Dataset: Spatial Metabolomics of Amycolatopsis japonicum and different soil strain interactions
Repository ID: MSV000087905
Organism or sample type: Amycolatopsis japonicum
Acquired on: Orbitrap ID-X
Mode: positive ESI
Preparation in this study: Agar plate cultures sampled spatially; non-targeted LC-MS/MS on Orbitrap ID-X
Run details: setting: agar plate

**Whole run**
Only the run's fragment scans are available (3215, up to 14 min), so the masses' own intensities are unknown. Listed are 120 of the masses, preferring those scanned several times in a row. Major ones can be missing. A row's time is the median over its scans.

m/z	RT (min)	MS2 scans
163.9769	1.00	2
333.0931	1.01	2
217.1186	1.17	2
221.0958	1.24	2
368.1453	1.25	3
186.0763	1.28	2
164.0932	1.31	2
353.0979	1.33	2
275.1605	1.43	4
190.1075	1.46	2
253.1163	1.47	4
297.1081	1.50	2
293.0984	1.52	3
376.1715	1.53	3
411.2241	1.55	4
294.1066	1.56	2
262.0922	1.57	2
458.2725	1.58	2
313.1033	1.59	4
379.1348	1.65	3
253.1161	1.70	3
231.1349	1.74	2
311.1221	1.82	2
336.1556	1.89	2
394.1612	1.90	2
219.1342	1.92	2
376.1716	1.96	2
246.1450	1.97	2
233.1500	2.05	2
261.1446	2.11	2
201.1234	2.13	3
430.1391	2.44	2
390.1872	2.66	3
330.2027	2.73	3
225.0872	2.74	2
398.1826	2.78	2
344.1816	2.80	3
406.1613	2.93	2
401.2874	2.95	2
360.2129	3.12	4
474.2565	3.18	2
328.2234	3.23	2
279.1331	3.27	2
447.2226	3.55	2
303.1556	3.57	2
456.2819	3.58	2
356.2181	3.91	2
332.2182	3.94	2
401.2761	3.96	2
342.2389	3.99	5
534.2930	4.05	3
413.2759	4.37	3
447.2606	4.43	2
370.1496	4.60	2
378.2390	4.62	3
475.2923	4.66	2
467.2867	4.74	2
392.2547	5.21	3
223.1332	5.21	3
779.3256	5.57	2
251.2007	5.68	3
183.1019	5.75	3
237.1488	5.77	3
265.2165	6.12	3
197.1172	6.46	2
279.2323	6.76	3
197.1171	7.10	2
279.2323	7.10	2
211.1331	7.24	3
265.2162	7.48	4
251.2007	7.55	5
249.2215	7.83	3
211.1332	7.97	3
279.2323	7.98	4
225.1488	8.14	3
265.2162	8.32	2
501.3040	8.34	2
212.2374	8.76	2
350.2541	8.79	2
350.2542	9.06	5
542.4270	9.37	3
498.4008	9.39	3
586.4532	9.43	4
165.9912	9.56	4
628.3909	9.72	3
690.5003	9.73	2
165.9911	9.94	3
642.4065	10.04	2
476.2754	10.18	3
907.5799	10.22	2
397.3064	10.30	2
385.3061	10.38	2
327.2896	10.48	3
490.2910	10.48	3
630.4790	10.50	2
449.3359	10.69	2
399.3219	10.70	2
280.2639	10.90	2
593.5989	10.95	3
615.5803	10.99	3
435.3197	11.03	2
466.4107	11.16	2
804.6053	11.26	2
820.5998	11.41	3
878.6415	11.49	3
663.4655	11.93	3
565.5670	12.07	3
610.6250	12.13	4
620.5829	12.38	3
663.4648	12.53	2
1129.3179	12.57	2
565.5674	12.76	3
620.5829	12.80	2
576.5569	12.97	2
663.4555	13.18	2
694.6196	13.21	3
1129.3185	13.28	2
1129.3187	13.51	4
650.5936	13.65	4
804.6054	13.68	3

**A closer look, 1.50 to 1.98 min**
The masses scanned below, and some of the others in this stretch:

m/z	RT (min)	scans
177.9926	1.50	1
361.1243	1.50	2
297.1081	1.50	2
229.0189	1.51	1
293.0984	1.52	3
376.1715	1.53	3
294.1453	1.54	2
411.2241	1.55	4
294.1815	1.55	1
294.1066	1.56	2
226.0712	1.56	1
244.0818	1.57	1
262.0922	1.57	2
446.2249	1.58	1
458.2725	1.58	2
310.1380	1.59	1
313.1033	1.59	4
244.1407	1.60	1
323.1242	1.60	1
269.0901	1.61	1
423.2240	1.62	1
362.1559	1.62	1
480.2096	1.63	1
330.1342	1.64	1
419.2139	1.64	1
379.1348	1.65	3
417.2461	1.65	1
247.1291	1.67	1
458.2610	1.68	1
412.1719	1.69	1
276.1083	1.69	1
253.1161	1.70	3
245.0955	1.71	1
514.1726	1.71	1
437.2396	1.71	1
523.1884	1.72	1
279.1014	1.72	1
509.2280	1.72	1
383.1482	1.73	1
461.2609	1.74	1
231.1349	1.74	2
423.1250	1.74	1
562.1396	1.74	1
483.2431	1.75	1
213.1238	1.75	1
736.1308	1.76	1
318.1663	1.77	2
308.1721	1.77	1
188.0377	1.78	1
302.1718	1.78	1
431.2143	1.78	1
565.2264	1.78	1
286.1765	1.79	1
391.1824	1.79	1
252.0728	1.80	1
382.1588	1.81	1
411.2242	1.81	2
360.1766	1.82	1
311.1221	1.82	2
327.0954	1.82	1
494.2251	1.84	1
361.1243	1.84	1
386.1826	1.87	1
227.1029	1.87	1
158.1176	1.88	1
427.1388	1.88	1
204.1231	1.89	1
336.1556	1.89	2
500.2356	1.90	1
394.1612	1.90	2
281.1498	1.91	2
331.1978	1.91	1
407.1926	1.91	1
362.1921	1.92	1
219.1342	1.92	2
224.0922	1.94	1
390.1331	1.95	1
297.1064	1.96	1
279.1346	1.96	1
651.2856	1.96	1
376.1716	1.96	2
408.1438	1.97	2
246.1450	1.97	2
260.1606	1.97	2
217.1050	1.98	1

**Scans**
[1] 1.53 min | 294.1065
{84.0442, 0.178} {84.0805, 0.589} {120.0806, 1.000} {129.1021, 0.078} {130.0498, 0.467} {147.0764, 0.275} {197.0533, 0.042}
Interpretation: Ion C11H17N3NaO5+, likely [M+Na]+ of C11H17N3O5; structure open. Another ion of the same compound would help confirm this.
Peak formulas, by exact mass: m/z 84.0442 C4H6NO+ | m/z 84.0805 C5H10N+ | m/z 120.0806 C8H10N+ | m/z 129.1021 C6H13N2O+ | m/z 130.0498 C5H8NO3+ | m/z 147.0764 C5H11N2O3+ | m/z 197.0533 C6H10N2NaO4+

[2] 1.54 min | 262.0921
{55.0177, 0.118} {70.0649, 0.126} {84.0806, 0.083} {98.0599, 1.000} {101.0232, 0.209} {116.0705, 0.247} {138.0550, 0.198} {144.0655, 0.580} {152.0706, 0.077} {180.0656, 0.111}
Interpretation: [M+H]+ of C10H15NO7, probably 2-(3-carboxypropanoylamino)hexanedioic acid, O=C(O)CCCC(NC(=O)CCC(=O)O)C(=O)O. Likely class: Carboxylic acids and derivatives.
Peak formulas, by exact mass: m/z 55.0177 C3H3O+ | m/z 70.0649 C4H8N+ | m/z 84.0806 C5H10N+ | m/z 98.0599 C5H8NO+ | m/z 101.0232 C4H5O3+ from *C(=O)CCC(=O)O | m/z 116.0705 C5H10NO2+ | m/z 138.0550 C7H8NO2+ | m/z 144.0655 C6H10NO3+ | m/z 152.0706 C8H10NO2+ | m/z 180.0656 C9H10NO3+
Candidates for C10H15NO7 [M+H]+, with the chance of each: 2-(3-carboxypropanoylamino)hexanedioic acid, O=C(O)CCCC(NC(=O)CCC(=O)O)C(=O)O: 74% | other: 26%

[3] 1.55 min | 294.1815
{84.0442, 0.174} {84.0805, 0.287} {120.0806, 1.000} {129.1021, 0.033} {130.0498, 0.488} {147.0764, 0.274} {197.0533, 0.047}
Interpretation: Ion formula C15H24N3O3+; adduct and structure open. Likely class: Carboxylic acids and derivatives.
Peak formulas, by exact mass: m/z 84.0442 C4H6NO+ | m/z 84.0805 C5H10N+ | m/z 120.0806 C8H10N+ | m/z 130.0498 C5H8NO3+ | m/z 147.0764 C5H11N2O3+

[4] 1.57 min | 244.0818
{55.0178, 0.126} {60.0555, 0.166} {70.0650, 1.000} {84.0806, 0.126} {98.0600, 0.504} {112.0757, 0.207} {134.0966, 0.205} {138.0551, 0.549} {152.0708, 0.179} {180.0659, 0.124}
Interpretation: Tentatively 2-(3-carboxypropanoylamino)hexanedioic acid, O=C(O)CCCC(NC(=O)CCC(=O)O)C(=O)O (C10H15NO7, [M+H-H2O]+).
Peak formulas, by exact mass: m/z 55.0178 C3H3O+ | m/z 70.0650 C4H8N+ | m/z 84.0806 C5H10N+ | m/z 98.0600 C5H8NO+ | m/z 112.0757 C6H10NO+ | m/z 138.0551 C7H8NO2+ | m/z 152.0708 C8H10NO2+ | m/z 180.0659 C9H10NO3+
Candidates, with the chance of each: 2-(3-carboxypropanoylamino)hexanedioic acid, O=C(O)CCCC(NC(=O)CCC(=O)O)C(=O)O as [M+H-H2O]+: 56% | 2-(2,5-dioxopyrrolidin-1-yl)hexanedioic acid, O=C(O)CCCC(C(=O)O)N1C(=O)CCC1=O as [M+H]+: 4% | other: 40%

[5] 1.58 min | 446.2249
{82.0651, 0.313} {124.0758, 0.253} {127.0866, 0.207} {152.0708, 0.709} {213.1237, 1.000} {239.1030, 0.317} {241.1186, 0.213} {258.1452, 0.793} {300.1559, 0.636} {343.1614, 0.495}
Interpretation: Low-mass fragments fit 152.0708 C8H10NO2+, 127.0866 C6H11N2O+, 124.0758 C7H10NO+, 82.0651 C5H8N+. Tentative formulas, best first: C18H32N5O8+ 0.16.

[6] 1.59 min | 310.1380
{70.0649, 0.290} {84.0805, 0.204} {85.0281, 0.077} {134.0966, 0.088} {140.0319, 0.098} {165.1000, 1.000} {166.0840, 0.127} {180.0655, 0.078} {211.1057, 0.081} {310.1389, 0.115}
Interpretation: Ion C12H21N3NaO5+, likely [M+Na]+ of C12H21N3O5; structure open. Likely class: Carboxylic acids and derivatives.
Peak formulas, by exact mass: m/z 70.0649 C4H8N+ | m/z 84.0805 C5H10N+ | m/z 85.0281 C4H5O2+ | m/z 134.0966 C9H12N+ | m/z 140.0319 C4H7NNaO3+ | m/z 165.1000 C7H14N2NaO+ | m/z 166.0840 C7H13NNaO2+ | m/z 180.0655 C9H10NO3+ | m/z 211.1057 C8H16N2NaO3+ | m/z 310.1389 precursor
Candidates for C12H21N3O5 [M+Na]+, with the chance of each: CC(=O)NCCCCC(NC(=O)CNC(C)=O)C(=O)O (in silico): 19% | other: 81%

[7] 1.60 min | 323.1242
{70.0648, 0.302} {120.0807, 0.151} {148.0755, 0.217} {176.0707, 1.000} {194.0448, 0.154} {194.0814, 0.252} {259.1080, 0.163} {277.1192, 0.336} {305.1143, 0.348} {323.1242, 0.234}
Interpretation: Ion formula C15H19N2O6+; adduct and structure open. Likely class: Carboxylic acids and derivatives.
Peak formulas, by exact mass: m/z 70.0648 C4H8N+ | m/z 120.0807 C8H10N+ | m/z 148.0755 C9H10NO+ | m/z 176.0707 C10H10NO2+ | m/z 194.0448 C9H8NO4+ | m/z 194.0814 C10H12NO3+ | m/z 259.1080 C14H15N2O3+ | m/z 277.1192 C14H17N2O4+ | m/z 305.1143 C15H17N2O5+ | m/z 323.1242 precursor

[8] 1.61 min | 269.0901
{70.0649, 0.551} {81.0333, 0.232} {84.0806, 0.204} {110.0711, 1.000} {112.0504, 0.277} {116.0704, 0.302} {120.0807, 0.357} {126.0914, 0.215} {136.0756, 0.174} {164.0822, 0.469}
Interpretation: Low-mass fragments fit 136.0756 C8H10NO+, 126.0914 C7H12NO+, 120.0807 C8H10N+, 116.0704 C5H10NO2+, 112.0504 C4H6N3O+, 110.0711 C5H8N3+, 84.0806 C5H10N+, 81.0333 C5H5O+, 70.0649 C4H8N+.

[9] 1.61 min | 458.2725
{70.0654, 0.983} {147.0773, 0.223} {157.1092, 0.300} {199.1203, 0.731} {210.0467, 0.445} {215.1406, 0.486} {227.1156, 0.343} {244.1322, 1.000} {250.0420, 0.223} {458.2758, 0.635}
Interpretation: Low-mass fragments fit 70.0654 C4H8N+.

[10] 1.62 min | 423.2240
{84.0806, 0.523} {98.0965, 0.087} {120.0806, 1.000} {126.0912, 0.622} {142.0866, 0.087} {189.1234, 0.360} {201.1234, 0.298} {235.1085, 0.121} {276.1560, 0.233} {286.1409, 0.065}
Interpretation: Ion C20H31N4O6+, likely [M+H]+ of C20H30N4O6; structure open.
Peak formulas, by exact mass: m/z 84.0806 C5H10N+ | m/z 98.0965 C6H12N+ | m/z 120.0806 C8H10N+ | m/z 126.0912 C7H12NO+ | m/z 142.0866 C7H12NO2+ | m/z 189.1234 C8H17N2O3+ | m/z 201.1234 C9H17N2O3+ | m/z 235.1085 C12H15N2O3+ | m/z 276.1560 C11H22N3O5+
Candidates for C20H30N4O6 [M+H]+, with the chance of each: CC(=O)NCCCCC(NC(=O)C(CO)NC(=O)C(N)Cc1ccccc1)C(=O)O (in silico): 20% | other: 80%

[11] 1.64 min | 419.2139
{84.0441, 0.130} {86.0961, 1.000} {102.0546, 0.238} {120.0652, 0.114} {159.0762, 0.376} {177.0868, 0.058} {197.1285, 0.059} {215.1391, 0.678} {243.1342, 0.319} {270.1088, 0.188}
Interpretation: Ion C17H31N4O8+, likely [M+H]+ of C17H30N4O8; structure open.
Peak formulas, by exact mass: m/z 84.0441 C4H6NO+ | m/z 86.0961 C5H12N+ | m/z 102.0546 C4H8NO2+ | m/z 120.0652 C4H10NO3+ | m/z 159.0762 C6H11N2O3+ | m/z 177.0868 C6H13N2O4+ | m/z 197.1285 C10H17N2O2+ | m/z 215.1391 C10H19N2O3+ | m/z 243.1342 C11H19N2O4+ | m/z 270.1088 C11H16N3O5+

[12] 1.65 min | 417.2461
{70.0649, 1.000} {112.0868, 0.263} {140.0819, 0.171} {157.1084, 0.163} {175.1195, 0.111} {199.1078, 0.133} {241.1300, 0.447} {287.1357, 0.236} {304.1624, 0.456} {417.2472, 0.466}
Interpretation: Ion C17H33N6O6+, likely [M+H]+ of C17H32N6O6; structure open.
Peak formulas, by exact mass: m/z 70.0649 C4H8N+ | m/z 112.0868 C5H10N3+ | m/z 140.0819 C6H10N3O+ | m/z 157.1084 C6H13N4O+ | m/z 175.1195 C6H15N4O2+ | m/z 199.1078 C9H15N2O3+ | m/z 241.1300 C10H17N4O3+ | m/z 287.1357 C11H19N4O5+ | m/z 417.2472 precursor

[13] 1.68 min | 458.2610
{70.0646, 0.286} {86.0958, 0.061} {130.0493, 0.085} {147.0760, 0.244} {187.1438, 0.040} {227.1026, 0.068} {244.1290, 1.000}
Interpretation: Ion formula C20H36N5O7+; adduct and structure open.
Peak formulas, by exact mass: m/z 70.0646 C4H8N+ | m/z 86.0958 C5H12N+ | m/z 130.0493 C5H8NO3+ | m/z 147.0760 C5H11N2O3+ | m/z 187.1438 C9H19N2O2+ | m/z 227.1026 C10H15N2O4+ | m/z 244.1290 C10H18N3O4+

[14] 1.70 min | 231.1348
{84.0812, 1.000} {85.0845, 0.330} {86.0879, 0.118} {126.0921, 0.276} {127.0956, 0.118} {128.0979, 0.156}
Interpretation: [M+H]+ of C10H18N2O4, probably N,N'-Diacetyl-lysine, CC(=O)NCCCCC(NC(C)=O)C(=O)O.
Peak formulas, by exact mass: m/z 84.0812 C5H10N+ | m/z 126.0921 C7H12NO+
Candidates for C10H18N2O4 [M+H]+, with the chance of each: N,N'-Diacetyl-lysine, CC(=O)NCCCCC(NC(C)=O)C(=O)O: 75% | other: 25%

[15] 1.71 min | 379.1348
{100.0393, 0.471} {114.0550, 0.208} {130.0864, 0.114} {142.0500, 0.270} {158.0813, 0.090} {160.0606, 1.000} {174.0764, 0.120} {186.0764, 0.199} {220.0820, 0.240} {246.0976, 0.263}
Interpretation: Ion C14H23N2O10+, likely [M+H]+ of C14H22N2O10; structure open. Likely class: Carboxylic acids and derivatives.
Peak formulas, by exact mass: m/z 100.0393 C4H6NO2+ | m/z 114.0550 C5H8NO2+ | m/z 130.0864 C6H12NO2+ | m/z 142.0500 C6H8NO3+ | m/z 158.0813 C7H12NO3+ | m/z 160.0606 C6H10NO4+ | m/z 174.0764 C7H12NO4+ | m/z 186.0764 C8H12NO4+ | m/z 220.0820 C8H14NO6+ | m/z 246.0976 C10H16NO6+

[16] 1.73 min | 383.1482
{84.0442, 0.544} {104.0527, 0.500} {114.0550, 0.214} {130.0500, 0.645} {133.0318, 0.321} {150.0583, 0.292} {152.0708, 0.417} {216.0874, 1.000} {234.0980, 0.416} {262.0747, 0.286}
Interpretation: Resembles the [M+H]+ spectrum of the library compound (O=C(CCC(NCC(O)C(O)CO)C(=O)O)NC(CS)C(=O)O, m/z 355.1170); the precursor differs by +C2H4. That gives C14H26N2O8S ([M+H]+). Treat the relationship as a lead only.
Peak formulas, by exact mass: m/z 84.0442 C4H6NO+ | m/z 114.0550 C5H8NO2+ | m/z 130.0500 C5H8NO3+ | m/z 133.0318 C5H9O2S+ | m/z 150.0583 C5H12NO2S+ | m/z 152.0708 C8H10NO2+ | m/z 216.0874 C9H14NO5+ | m/z 234.0980 C9H16NO6+ | m/z 262.0747 C10H16NO5S+

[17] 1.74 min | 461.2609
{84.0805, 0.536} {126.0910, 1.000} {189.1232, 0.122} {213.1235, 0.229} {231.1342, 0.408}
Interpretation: Elutes with scan 14, and together they fit one molecule, C10H18N2O4, as [M+H]+ there and [2M+H]+ here. So this ion is probably C20H37N4O8+.
Peak formulas, by exact mass: m/z 84.0805 C5H10N+ | m/z 126.0910 C7H12NO+ | m/z 189.1232 C8H17N2O3+ | m/z 213.1235 C10H17N2O3+ | m/z 231.1342 C10H19N2O4+

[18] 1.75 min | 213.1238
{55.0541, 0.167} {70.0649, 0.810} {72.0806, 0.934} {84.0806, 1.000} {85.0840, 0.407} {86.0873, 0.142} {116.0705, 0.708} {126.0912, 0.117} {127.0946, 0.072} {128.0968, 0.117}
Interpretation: Ion C10H17N2O3+, likely [M+H]+ of C10H16N2O3; structure open. Likely class: Carboxylic acids and derivatives.
Peak formulas, by exact mass: m/z 55.0541 C4H7+ | m/z 70.0649 C4H8N+ | m/z 72.0806 C4H10N+ | m/z 84.0806 C5H10N+ | m/z 116.0705 C5H10NO2+ | m/z 126.0912 C7H12NO+

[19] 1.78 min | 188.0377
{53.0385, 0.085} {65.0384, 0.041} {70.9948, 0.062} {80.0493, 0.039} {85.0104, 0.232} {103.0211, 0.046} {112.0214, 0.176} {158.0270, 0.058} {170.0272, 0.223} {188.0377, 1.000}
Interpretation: Ion C7H10NO3S+, likely [M+H]+ of C7H9NO3S; structure open. Likely class: Azoles.
Peak formulas, by exact mass: m/z 53.0385 C4H5+ | m/z 65.0384 C5H5+ | m/z 70.9948 C3H3S+ | m/z 80.0493 C5H6N+ | m/z 85.0104 C4H5S+ | m/z 103.0211 C4H7OS+ | m/z 112.0214 C5H6NS+ | m/z 158.0270 C6H8NO2S+ | m/z 170.0272 C7H8NO2S+ | m/z 188.0377 precursor
Candidates for C7H9NO3S [M+H]+, with the chance of each: 5-(2-hydroxyethyl)-4-methyl-1,3-thiazole-2-carboxylic acid, Cc1nc(C(=O)O)sc1CCO: 20% | other: 80%

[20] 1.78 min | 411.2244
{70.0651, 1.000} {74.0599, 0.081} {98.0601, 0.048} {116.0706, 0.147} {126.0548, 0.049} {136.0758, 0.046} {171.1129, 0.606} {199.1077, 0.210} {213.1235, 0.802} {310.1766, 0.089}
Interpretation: Ion C19H31N4O6+, likely [M+H]+ of C19H30N4O6; structure open. Likely class: Polypeptides.
Peak formulas, by exact mass: m/z 70.0651 C4H8N+ | m/z 74.0599 C3H8NO+ | m/z 98.0601 C5H8NO+ | m/z 116.0706 C5H10NO2+ | m/z 126.0548 C6H8NO2+ | m/z 136.0758 C8H10NO+ | m/z 171.1129 C8H15N2O2+ | m/z 199.1077 C9H15N2O3+ | m/z 213.1235 C10H17N2O3+ | m/z 310.1766 C15H24N3O4+
Candidates for C19H30N4O6 [M+H]+, with the chance of each: CC(O)C(N)C(=O)N1CCCC1C(=O)N1CCCC1C(=O)N1CCCC1C(=O)O (in silico): 22% | other: 78%

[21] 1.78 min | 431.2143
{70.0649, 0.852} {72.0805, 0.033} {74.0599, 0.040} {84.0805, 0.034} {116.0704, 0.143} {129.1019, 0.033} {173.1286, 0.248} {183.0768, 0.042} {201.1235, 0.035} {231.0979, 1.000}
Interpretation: Ion C18H31N4O8+, likely [M+H]+ of C18H30N4O8; structure open.
Peak formulas, by exact mass: m/z 70.0649 C4H8N+ | m/z 116.0704 C5H10NO2+ | m/z 173.1286 C8H17N2O2+ | m/z 183.0768 C8H11N2O3+ | m/z 231.0979 C9H15N2O5+

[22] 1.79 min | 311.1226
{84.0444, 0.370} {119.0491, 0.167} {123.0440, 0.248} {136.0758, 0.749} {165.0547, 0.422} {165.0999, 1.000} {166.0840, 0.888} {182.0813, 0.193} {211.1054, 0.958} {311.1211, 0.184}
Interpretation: Ion C12H20N2NaO6+, likely [M+Na]+ of C12H20N2O6; structure open. Likely class: Carboxylic acids and derivatives.
Peak formulas, by exact mass: m/z 84.0444 C4H6NO+ | m/z 119.0491 C8H7O+ | m/z 123.0440 C7H7O2+ | m/z 136.0758 C8H10NO+ | m/z 165.0547 C9H9O3+ | m/z 165.0999 C7H14N2NaO+ | m/z 166.0840 C7H13NNaO2+ | m/z 182.0813 C9H12NO3+ | m/z 211.1054 C8H16N2NaO3+ | m/z 311.1211 precursor
Candidates for C12H20N2O6 [M+Na]+, with the chance of each: 6-acetamido-2-(3-carboxypropanoylamino)hexanoic acid, CC(=O)NCCCCC(NC(=O)CCC(=O)O)C(=O)O (in silico): 19% | other: 81%

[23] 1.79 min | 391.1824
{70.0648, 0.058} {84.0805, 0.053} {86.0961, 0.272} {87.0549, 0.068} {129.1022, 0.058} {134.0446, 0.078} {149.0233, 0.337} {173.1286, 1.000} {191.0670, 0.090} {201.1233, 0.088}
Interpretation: Ion C15H27N4O8+, likely [M+H]+ of C15H26N4O8; structure open. Likely class: Polypeptides.
Peak formulas, by exact mass: m/z 70.0648 C4H8N+ | m/z 84.0805 C5H10N+ | m/z 86.0961 C5H12N+ | m/z 87.0549 C3H7N2O+ | m/z 129.1022 C6H13N2O+ | m/z 134.0446 C4H8NO4+ | m/z 149.0233 C8H5O3+ | m/z 173.1286 C8H17N2O2+ | m/z 191.0670 C6H11N2O5+ | m/z 201.1233 C9H17N2O3+

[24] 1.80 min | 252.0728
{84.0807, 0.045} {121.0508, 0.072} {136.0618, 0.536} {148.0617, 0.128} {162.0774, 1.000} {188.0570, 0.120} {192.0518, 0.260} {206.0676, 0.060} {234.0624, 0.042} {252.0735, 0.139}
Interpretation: Ion formula C9H10N5O4+; adduct and structure open. Likely class: Carboxylic acids and derivatives.
Peak formulas, by exact mass: m/z 121.0508 C5H5N4+ | m/z 136.0618 C5H6N5+ | m/z 148.0617 C6H6N5+ | m/z 162.0774 C7H8N5+ | m/z 188.0570 C8H6N5O+ | m/z 192.0518 C7H6N5O2+ | m/z 206.0676 C8H8N5O2+ | m/z 234.0624 C9H8N5O3+ | m/z 252.0735 precursor

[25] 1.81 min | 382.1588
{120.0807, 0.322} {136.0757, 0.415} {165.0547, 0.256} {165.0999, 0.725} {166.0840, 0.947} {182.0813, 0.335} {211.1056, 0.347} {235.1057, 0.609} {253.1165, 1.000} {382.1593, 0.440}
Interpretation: Ion C15H25N3NaO7+, likely [M+Na]+ of C15H25N3O7; structure open. Likely class: Carboxylic acids and derivatives.
Peak formulas, by exact mass: m/z 120.0807 C8H10N+ | m/z 136.0757 C8H10NO+ | m/z 165.0547 C9H9O3+ | m/z 165.0999 C7H14N2NaO+ | m/z 166.0840 C7H13NNaO2+ | m/z 182.0813 C9H12NO3+ | m/z 211.1056 C8H16N2NaO3+ | m/z 235.1057 C10H16N2NaO3+ | m/z 253.1165 C10H18N2NaO4+ | m/z 382.1593 precursor
Candidates for C15H25N3O7 [M+Na]+, with the chance of each: CC(=O)NCCCCC(NC(C)=O)C(=O)NC(CCC(=O)O)C(=O)O (in silico): 15% | other: 85%

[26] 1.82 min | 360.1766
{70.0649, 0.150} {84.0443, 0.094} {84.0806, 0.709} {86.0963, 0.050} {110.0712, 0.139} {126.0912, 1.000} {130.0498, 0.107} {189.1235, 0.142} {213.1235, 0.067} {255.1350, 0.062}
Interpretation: Elutes with scan 25, and together they fit one molecule, C15H25N3O7, as [M+Na]+ there and [M+H]+ here. That would make the ion C15H26N3O7+.
Peak formulas, by exact mass: m/z 70.0649 C4H8N+ | m/z 84.0443 C4H6NO+ | m/z 84.0806 C5H10N+ | m/z 86.0963 C5H12N+ | m/z 110.0712 C5H8N3+ | m/z 126.0912 C7H12NO+ | m/z 130.0498 C5H8NO3+ | m/z 189.1235 C8H17N2O3+ | m/z 213.1235 C10H17N2O3+
Candidates for C15H25N3O7 [M+H]+, with the chance of each: CC(=O)NCCCCC(NC(=O)CCC(NC(C)=O)C(=O)O)C(=O)O (in silico): 16% | CC(=O)NC(CCCCNC(=O)CCC(NC(C)=O)C(=O)O)C(=O)O (in silico): 3% | other: 81%

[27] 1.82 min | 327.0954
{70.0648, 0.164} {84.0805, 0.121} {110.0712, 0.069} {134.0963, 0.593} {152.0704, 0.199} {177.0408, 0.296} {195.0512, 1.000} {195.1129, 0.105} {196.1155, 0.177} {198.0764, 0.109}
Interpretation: Comes out with scan 22, and the two masses fit one molecule, C12H20N2O6, as [M+Na]+ there and [M+K]+ here. That would make the ion C12H20KN2O6+.

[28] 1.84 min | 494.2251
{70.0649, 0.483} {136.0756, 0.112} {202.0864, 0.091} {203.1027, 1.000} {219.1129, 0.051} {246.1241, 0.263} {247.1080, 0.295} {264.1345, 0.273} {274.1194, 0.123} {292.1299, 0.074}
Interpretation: Ion C22H32N5O8+, likely [M+H]+ of C22H31N5O8; structure open. Likely class: Polypeptides.
Peak formulas, by exact mass: m/z 70.0649 C4H8N+ | m/z 136.0756 C8H10NO+ | m/z 202.0864 C12H12NO2+ | m/z 203.1027 C8H15N2O4+ | m/z 219.1129 C12H15N2O2+ | m/z 246.1241 C13H16N3O2+ | m/z 247.1080 C13H15N2O3+ | m/z 264.1345 C13H18N3O3+ | m/z 274.1194 C14H16N3O3+ | m/z 292.1299 C14H18N3O4+
Candidates for C22H31N5O8 [M+H]+, with the chance of each: NC(=O)CCC(N)C(=O)NC(Cc1ccc(O)cc1)C(=O)N1CCCC1C(=O)NC(CO)C(=O)O (in silico): 22% | other: 78%

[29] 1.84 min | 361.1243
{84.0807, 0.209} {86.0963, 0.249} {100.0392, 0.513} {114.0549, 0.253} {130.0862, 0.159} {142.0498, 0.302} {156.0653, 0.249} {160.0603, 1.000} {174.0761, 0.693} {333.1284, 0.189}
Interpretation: Formula C14H20N2O9 ([M+H]+), rings plus double bonds: 6. No structure assigned.
Peak formulas, by exact mass: m/z 84.0807 C5H10N+ | m/z 86.0963 C5H12N+ | m/z 100.0392 C4H6NO2+ | m/z 114.0549 C5H8NO2+ | m/z 130.0862 C6H12NO2+ | m/z 142.0498 C6H8NO3+ | m/z 156.0653 C7H10NO3+ | m/z 160.0603 C6H10NO4+ | m/z 174.0761 C7H12NO4+ | m/z 333.1284 C13H21N2O8+

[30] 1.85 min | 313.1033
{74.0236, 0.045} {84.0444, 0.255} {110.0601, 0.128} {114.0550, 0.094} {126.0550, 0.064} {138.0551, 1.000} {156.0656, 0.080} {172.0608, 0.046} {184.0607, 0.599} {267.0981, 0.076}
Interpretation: Ion formula C13H17N2O7+; adduct and structure open. Likely class: Carboxylic acids and derivatives.
Peak formulas, by exact mass: m/z 74.0236 C2H4NO2+ | m/z 84.0444 C4H6NO+ | m/z 110.0601 C6H8NO+ | m/z 114.0550 C5H8NO2+ | m/z 126.0550 C6H8NO2+ | m/z 138.0551 C7H8NO2+ | m/z 156.0656 C7H10NO3+ | m/z 172.0608 C7H10NO4+ | m/z 184.0607 C8H10NO4+ | m/z 267.0981 C12H15N2O5+

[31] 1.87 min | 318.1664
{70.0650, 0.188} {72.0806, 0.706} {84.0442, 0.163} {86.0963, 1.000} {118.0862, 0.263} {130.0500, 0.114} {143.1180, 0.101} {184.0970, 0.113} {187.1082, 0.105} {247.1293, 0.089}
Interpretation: Ion C13H24N3O6+, likely [M+H]+ of C13H23N3O6; structure open. Likely class: Polypeptides.
Peak formulas, by exact mass: m/z 70.0650 C4H8N+ | m/z 72.0806 C4H10N+ | m/z 84.0442 C4H6NO+ | m/z 86.0963 C5H12N+ | m/z 118.0862 C5H12NO2+ | m/z 130.0500 C5H8NO3+ | m/z 143.1180 C7H15N2O+ | m/z 184.0970 C9H14NO3+ | m/z 187.1082 C8H15N2O3+ | m/z 247.1293 C10H19N2O5+

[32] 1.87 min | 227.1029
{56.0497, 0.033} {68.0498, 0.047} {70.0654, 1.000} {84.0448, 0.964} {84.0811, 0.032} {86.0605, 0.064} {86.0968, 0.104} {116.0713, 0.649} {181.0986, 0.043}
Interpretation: Level 2: PyroGlu-Pro | C10H14N2O4 | [M+H]+ | O=C1CCC(C(=O)N2CCCC2C(=O)O)N1.
Peak formulas, by exact mass: m/z 56.0497 C3H6N+ | m/z 70.0654 C4H8N+ pyrrolinium (proline/pyrrolidine immonium) | m/z 84.0448 C4H6NO+ from *C1CCC(=O)N1 | m/z 84.0811 C5H10N+ | m/z 116.0713 C5H10NO2+

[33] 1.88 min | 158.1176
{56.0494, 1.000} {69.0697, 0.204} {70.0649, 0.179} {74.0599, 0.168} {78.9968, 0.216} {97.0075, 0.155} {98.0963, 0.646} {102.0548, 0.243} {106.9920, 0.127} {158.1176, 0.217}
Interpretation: Ion formula C8H16NO2+; adduct and structure open.
Peak formulas, by exact mass: m/z 56.0494 C3H6N+ | m/z 69.0697 C5H9+ | m/z 70.0649 C4H8N+ | m/z 74.0599 C3H8NO+ | m/z 98.0963 C6H12N+ | m/z 102.0548 C4H8NO2+ | m/z 158.1176 precursor

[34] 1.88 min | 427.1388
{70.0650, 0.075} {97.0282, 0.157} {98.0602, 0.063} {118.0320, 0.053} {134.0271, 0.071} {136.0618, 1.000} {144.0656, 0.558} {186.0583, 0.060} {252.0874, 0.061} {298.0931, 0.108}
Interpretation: Ion C16H23N6O6S+, likely [M+H]+ of C16H22N6O6S; structure open. Likely class: 5'-deoxyribonucleosides.
Peak formulas, by exact mass: m/z 70.0650 C4H8N+ | m/z 97.0282 C5H5O2+ | m/z 98.0602 C5H8NO+ | m/z 118.0320 C4H8NOS+ | m/z 134.0271 C4H8NO2S+ | m/z 136.0618 C5H6N5+ | m/z 144.0656 C6H10NO3+ | m/z 186.0583 C8H12NO2S+ | m/z 298.0931 C14H12N5O3+
Candidates for C16H22N6O6S [M+H]+, with the chance of each: CC(=O)NC(CCSCC1OC(n2cnc3c(N)ncnc32)C(O)C1O)C(=O)O (in silico): 21% | other: 79%

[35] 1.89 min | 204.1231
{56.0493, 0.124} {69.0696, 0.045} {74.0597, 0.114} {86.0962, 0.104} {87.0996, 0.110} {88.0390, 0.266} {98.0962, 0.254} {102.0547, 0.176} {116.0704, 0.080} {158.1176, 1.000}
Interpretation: Ion formula C9H18NO4+; adduct and structure open.
Peak formulas, by exact mass: m/z 56.0493 C3H6N+ | m/z 69.0696 C5H9+ | m/z 74.0597 C3H8NO+ | m/z 86.0962 C5H12N+ | m/z 88.0390 C3H6NO2+ | m/z 98.0962 C6H12N+ | m/z 102.0547 C4H8NO2+ | m/z 116.0704 C5H10NO2+ | m/z 158.1176 C8H16NO2+

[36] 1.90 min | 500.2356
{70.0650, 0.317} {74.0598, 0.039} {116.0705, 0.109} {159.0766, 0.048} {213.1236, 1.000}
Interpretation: Ion formula C21H34N5O9+; adduct and structure open.
Peak formulas, by exact mass: m/z 70.0650 C4H8N+ | m/z 116.0705 C5H10NO2+ | m/z 159.0766 C6H11N2O3+ | m/z 213.1236 C10H17N2O3+

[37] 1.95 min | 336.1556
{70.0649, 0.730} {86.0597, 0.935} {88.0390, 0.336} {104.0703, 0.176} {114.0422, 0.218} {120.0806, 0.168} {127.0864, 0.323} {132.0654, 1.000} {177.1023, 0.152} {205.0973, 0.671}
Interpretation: Ion C16H22N3O5+, likely [M+H]+ of C16H21N3O5; structure open. Likely class: Carboxylic acids and derivatives.
Peak formulas, by exact mass: m/z 70.0649 C4H8N+ | m/z 86.0597 C4H8NO+ | m/z 88.0390 C3H6NO2+ | m/z 104.0703 C4H10NO2+ | m/z 120.0806 C8H10N+ | m/z 127.0864 C6H11N2O+ | m/z 132.0654 C5H10NO3+ | m/z 177.1023 C10H13N2O+ | m/z 205.0973 C11H13N2O2+

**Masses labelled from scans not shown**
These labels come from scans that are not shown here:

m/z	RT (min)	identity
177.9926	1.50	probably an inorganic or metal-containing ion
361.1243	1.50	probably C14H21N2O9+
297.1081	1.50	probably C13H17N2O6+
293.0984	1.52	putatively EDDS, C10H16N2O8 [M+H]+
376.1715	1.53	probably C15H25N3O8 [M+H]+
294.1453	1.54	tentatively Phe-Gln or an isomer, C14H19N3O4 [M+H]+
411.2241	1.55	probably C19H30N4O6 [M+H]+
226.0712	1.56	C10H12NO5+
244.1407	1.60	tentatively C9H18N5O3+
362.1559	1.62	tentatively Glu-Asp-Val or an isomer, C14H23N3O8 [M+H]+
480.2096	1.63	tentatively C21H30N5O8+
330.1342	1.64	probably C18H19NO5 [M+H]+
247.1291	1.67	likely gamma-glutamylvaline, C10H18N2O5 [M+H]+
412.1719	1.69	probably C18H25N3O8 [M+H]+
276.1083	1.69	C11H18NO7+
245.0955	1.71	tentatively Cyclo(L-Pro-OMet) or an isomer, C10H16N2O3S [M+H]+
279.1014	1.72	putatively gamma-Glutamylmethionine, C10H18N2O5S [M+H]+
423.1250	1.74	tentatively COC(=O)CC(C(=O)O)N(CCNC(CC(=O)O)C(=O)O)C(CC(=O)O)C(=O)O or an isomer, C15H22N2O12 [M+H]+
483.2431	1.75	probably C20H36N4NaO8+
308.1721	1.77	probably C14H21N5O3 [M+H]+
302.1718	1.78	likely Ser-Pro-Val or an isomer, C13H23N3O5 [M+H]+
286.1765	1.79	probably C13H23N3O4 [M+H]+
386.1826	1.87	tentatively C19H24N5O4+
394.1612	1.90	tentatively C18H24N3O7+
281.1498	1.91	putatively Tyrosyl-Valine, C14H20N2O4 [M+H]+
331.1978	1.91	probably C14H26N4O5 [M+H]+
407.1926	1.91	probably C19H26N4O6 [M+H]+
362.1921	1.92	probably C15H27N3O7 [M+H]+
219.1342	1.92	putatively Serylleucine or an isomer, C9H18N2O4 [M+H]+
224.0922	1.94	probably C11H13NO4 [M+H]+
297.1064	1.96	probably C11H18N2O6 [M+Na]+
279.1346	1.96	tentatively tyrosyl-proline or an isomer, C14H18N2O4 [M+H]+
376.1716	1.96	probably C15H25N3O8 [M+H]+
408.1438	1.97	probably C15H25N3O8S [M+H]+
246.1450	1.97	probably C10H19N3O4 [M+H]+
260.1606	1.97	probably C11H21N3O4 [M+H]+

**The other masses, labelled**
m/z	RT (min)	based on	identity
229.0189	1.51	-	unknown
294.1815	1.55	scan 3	C15H24N3O3+
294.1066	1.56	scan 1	probably C11H17N3O5 [M+Na]+
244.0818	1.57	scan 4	tentatively 2-(3-carboxypropanoylamino)hexanedioic acid, C10H15NO7 [M+H-H2O]+
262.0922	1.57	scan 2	likely 2-(3-carboxypropanoylamino)hexanedioic acid, C10H15NO7 [M+H]+
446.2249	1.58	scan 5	unknown
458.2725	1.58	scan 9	unknown
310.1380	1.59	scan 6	probably C12H21N3O5 [M+Na]+
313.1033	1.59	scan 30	C13H17N2O7+
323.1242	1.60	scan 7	C15H19N2O6+
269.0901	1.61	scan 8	unknown
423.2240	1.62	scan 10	probably C20H30N4O6 [M+H]+
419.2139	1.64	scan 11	probably C17H30N4O8 [M+H]+
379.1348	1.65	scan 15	probably C14H22N2O10 [M+H]+
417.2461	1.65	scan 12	probably C17H32N6O6 [M+H]+
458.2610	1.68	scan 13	C20H36N5O7+
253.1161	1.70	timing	probably [M+Na]+ of the molecule that gives 231.1349 (likely N,N'-Diacetyl-lysine)
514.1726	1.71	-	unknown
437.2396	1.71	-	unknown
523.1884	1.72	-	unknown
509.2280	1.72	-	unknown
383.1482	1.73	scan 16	probably C14H26N2O8S [M+H]+
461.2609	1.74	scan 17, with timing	probably [2M+H]+ of the molecule that gives 231.1349 (likely N,N'-Diacetyl-lysine)
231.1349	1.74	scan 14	likely N,N'-Diacetyl-lysine, C10H18N2O4 [M+H]+
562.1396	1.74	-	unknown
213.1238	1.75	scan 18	probably C10H16N2O3 [M+H]+
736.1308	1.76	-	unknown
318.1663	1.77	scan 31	probably C13H23N3O6 [M+H]+
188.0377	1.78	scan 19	probably C7H9NO3S [M+H]+
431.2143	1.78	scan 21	probably C18H30N4O8 [M+H]+
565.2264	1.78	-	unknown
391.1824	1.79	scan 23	probably C15H26N4O8 [M+H]+
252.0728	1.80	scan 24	C9H10N5O4+
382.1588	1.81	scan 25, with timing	probably [M+Na]+ of the molecule that gives 360.1766 (C15H25N3O7)
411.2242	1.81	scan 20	probably C19H30N4O6 [M+H]+
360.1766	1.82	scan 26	probably C15H25N3O7 [M+H]+
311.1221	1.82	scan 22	probably C12H20N2O6 [M+Na]+
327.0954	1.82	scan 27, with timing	probably [M+K]+ of the molecule that gives 311.1221 (C12H20N2O6)
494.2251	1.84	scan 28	probably C22H31N5O8 [M+H]+
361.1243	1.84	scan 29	probably C14H20N2O9 [M+H]+
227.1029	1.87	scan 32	putatively PyroGlu-Pro, C10H14N2O4 [M+H]+
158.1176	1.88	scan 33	C8H16NO2+
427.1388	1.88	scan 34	probably C16H22N6O6S [M+H]+
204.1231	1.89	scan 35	C9H18NO4+
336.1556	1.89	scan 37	probably C16H21N3O5 [M+H]+
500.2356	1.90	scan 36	C21H34N5O9+
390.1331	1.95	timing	probably [M+H-H2O]+ of the molecule that gives 408.1438 (C15H25N3O8S)
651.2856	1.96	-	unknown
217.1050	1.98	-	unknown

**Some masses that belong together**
- At 1.74 min, 3 masses probably come from one molecule, likely N,N'-Diacetyl-lysine (C10H18N2O4): 231.1349 [M+H]+, 253.1161 [M+Na]+ and 461.2609 [2M+H]+.
- At 1.82 min, 2 masses probably come from one molecule, C15H25N3O7: 360.1766 [M+H]+ and 382.1588 [M+Na]+.
- At 1.82 min, 2 masses probably come from one molecule, C12H20N2O6: 311.1221 [M+Na]+ and 327.0954 [M+K]+.
- At 1.97 min, 2 masses probably come from one molecule, C15H25N3O8S: 408.1438 [M+H]+ and 390.1331 [M+H-H2O]+.